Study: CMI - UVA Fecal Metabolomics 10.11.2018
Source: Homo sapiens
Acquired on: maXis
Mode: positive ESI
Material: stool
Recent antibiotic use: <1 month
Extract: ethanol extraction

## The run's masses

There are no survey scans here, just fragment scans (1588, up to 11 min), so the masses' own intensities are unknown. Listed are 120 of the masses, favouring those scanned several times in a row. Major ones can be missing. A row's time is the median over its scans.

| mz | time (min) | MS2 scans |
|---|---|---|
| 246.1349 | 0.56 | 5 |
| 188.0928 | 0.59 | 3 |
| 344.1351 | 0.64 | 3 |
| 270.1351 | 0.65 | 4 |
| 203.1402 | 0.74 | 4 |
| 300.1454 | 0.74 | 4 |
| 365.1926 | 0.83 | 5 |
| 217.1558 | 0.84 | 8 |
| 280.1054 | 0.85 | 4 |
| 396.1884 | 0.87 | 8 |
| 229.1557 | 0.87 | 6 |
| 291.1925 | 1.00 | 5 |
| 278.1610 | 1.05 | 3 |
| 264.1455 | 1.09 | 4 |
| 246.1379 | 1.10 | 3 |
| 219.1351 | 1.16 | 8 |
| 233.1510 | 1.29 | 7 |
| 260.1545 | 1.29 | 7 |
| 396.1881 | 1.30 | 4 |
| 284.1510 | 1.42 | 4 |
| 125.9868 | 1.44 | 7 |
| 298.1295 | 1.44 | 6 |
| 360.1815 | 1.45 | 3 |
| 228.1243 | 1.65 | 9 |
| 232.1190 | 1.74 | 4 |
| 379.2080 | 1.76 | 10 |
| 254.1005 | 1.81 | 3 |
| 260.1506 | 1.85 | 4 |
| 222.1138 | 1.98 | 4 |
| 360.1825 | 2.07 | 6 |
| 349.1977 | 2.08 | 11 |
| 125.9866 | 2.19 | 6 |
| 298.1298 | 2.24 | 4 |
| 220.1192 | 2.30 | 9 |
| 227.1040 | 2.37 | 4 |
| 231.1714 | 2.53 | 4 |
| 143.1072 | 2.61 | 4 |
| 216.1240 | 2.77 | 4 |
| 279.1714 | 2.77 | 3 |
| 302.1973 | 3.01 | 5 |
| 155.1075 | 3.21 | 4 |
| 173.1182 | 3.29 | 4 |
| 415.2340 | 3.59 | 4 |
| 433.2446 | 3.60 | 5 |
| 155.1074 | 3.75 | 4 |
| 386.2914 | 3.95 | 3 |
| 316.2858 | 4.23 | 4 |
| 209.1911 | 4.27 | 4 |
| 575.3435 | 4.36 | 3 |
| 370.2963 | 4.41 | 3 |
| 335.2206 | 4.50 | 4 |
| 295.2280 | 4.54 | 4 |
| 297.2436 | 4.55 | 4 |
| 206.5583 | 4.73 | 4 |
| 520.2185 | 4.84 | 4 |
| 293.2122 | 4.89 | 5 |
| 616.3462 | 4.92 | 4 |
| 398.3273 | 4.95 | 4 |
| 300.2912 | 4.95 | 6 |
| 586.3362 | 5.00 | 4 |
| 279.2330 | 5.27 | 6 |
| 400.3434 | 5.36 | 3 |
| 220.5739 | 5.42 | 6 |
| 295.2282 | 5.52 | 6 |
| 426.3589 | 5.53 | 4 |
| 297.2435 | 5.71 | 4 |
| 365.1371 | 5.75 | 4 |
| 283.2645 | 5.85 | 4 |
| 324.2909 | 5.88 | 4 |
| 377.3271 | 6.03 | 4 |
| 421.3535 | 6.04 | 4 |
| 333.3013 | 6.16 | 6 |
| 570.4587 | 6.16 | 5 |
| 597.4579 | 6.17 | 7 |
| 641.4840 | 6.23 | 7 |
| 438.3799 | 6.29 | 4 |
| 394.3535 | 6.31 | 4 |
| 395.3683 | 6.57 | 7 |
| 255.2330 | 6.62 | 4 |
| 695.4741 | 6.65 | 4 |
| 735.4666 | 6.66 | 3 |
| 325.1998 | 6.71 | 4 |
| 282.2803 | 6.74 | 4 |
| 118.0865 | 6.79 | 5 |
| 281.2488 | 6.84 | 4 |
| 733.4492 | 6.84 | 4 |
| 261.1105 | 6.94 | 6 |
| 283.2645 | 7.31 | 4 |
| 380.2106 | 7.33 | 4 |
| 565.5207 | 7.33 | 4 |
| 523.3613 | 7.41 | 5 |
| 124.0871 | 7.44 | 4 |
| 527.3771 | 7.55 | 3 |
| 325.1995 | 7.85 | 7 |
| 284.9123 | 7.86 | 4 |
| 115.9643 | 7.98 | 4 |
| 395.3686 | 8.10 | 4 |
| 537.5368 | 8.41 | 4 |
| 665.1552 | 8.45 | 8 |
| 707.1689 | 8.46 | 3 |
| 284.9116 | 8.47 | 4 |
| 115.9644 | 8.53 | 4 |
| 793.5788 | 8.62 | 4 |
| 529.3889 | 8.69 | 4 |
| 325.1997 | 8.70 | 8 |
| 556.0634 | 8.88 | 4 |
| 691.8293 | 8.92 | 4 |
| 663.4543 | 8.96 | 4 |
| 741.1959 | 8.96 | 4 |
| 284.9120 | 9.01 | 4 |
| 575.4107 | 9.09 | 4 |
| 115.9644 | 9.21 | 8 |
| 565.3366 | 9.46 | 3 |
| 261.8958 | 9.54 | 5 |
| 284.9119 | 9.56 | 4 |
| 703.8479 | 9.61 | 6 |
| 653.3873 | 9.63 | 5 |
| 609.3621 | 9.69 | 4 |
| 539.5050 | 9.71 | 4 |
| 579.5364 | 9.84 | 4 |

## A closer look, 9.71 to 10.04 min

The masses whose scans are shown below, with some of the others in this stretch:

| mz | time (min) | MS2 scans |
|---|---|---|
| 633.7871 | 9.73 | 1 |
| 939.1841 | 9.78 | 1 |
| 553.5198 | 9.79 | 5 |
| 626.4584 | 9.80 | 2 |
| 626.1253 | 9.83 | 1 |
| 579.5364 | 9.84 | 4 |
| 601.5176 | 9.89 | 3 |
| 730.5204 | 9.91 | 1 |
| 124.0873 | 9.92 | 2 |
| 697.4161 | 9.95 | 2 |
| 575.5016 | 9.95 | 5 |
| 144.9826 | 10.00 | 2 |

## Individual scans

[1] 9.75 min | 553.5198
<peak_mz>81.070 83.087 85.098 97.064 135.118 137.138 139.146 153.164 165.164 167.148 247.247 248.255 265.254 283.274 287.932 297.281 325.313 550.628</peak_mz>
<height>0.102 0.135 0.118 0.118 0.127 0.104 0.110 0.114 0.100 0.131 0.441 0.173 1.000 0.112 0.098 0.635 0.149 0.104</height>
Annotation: Ion formula probably C35H69O4+.

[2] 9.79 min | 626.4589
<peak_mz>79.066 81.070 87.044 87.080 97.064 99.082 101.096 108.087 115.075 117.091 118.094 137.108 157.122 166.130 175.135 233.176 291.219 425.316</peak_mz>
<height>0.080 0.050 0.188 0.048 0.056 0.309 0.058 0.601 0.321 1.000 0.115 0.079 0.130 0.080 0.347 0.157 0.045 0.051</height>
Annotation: By mass alone: 137.108 C8H13N2+, 87.044 C4H7O2+, 81.070 C6H9+. No confident formula. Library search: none.

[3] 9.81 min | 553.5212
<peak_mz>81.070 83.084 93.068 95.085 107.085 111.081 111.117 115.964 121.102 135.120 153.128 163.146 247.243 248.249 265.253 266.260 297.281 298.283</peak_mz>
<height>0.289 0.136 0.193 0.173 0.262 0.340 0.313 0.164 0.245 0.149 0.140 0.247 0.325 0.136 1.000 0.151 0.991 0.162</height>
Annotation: Composition C35H69O4+; not identified further. Class: Fatty Acyls.
Fragment ions: 297.281: C19H37O2+; 265.253: C18H33O+; 247.243: C18H31+; 153.128: C10H17O+; 121.102: C9H13+; 111.117: C8H15+; 111.081: C7H11O+; 107.085: C8H11+; 95.085: C7H11+; 81.070: C6H9+

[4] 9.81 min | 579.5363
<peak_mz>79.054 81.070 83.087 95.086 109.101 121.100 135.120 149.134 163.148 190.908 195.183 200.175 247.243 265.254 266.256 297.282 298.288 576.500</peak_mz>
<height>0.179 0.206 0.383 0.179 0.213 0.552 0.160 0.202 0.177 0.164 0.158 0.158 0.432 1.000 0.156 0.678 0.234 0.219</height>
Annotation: Ion formula probably C37H71O4+.

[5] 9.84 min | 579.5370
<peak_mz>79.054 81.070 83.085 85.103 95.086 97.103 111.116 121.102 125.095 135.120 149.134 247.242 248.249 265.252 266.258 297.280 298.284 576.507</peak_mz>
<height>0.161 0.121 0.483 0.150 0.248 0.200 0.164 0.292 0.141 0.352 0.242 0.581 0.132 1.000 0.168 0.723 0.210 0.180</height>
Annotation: Ion formula probably C37H71O4+.
Fragment ions: 297.280: C19H37O2+; 265.252: C18H33O+; 247.242: C18H31+; 125.095: C8H13O+; 121.102: C9H13+; 111.116: C8H15+; 95.086: C7H11+; 83.085: C6H11+; 81.070: C6H9+; 79.054: C6H7+

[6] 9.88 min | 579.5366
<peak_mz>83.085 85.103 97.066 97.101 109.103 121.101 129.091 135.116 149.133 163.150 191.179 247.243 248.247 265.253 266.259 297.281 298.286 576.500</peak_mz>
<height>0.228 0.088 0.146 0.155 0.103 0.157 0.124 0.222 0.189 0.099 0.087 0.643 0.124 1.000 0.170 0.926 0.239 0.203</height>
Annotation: Ion formula probably C37H71O4+.
Fragment ions: 297.281: C19H37O2+; 265.253: C18H33O+; 247.243: C18H31+; 149.133: C11H17+; 129.091: C7H13O2+; 121.101: C9H13+; 97.101: C7H13+; 97.066: C6H9O+; 83.085: C6H11+

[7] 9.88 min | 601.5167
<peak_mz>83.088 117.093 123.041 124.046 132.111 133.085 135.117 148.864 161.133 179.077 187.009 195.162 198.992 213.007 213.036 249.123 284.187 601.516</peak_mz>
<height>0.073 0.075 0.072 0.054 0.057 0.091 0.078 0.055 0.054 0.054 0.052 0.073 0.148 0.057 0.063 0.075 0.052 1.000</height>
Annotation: Ion formula probably C37H70NaO4+. This ion alone may not settle the call.

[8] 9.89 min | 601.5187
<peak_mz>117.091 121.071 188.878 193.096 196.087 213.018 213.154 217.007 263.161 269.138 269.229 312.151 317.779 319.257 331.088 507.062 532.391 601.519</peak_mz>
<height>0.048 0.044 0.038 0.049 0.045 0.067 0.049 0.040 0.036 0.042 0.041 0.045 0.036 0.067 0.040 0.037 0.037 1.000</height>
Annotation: Ion formula probably C37H70NaO4+. This ion alone may not settle the call.

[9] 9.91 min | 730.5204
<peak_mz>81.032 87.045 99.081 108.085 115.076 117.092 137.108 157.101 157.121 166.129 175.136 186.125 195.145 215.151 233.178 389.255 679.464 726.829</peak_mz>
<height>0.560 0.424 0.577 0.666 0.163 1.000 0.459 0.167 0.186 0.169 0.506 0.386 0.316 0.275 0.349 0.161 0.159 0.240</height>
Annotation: By mass alone: 157.101 C12H13+, 137.108 C8H13N2+, 115.076 C6H11O2+, 99.081 C6H11O+, 87.045 C4H7O2+. No confident formula. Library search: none.

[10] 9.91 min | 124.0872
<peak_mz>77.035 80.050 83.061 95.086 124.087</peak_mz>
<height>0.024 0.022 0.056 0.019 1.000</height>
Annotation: Composition C6H10N3+; not identified further.
Fragment ions: 124.087: C6H10N3+ precursor; 83.061: C4H7N2+ loss of C2H3N; 80.050: C5H6N+ loss of CH4N2

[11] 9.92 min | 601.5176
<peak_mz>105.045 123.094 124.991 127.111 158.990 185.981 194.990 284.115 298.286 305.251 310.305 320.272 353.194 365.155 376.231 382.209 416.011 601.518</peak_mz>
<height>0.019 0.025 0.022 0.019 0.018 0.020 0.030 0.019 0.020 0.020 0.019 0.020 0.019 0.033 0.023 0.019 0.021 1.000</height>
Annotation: Ion formula probably C37H70NaO4+. This ion alone may not settle the call.

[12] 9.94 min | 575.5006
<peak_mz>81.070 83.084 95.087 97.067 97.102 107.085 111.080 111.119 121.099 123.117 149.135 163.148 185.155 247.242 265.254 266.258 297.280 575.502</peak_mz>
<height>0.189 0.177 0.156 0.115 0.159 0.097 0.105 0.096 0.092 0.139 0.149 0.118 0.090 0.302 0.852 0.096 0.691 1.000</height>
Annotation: By mass alone: 163.148 C12H19+, 123.117 C9H15+, 97.102 C7H13+, 81.070 C6H9+. Formula candidates: C32H67N2O6+ 0.12. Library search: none.

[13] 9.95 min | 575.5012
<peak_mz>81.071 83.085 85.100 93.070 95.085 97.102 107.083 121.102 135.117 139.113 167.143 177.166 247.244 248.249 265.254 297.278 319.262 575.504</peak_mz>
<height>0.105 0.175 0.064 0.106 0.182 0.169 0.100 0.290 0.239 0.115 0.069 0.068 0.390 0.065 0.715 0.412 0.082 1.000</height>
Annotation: By mass alone: 135.117 C10H15+, 121.102 C9H13+, 97.102 C7H13+, 93.070 C7H9+, 83.085 C6H11+. No confident formula. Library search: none.

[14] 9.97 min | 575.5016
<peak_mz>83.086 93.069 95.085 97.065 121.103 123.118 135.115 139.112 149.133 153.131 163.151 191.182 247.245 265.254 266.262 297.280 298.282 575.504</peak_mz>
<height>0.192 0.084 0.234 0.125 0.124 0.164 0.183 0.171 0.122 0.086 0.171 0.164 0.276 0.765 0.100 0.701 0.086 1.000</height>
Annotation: By mass alone: 149.133 C11H17+, 123.118 C9H15+, 97.065 C6H9O+, 95.085 C7H11+, 83.086 C6H11+. No confident formula. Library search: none.

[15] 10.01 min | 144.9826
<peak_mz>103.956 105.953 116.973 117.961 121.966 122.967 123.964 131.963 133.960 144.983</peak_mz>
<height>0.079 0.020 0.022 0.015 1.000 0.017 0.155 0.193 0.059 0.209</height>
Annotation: Likely inorganic or metal-containing ion.

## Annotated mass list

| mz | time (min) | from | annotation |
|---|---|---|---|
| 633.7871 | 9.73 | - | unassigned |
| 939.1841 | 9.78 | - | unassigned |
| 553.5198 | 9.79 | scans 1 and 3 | tentatively C35H69O4+ |
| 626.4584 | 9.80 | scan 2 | unassigned |
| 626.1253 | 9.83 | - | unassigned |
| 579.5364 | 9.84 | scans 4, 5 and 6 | tentatively C37H71O4+ |
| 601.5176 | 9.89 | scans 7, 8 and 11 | tentatively C37H70NaO4+ |
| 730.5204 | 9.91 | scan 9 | unassigned |
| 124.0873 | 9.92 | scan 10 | C6H10N3+ |
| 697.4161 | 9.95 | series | likely a PEG-type polymer or detergent, in a series 44.026 Da apart in neutral mass |
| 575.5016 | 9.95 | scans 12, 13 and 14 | unassigned |
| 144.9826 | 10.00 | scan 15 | probably an inorganic or metal-containing ion |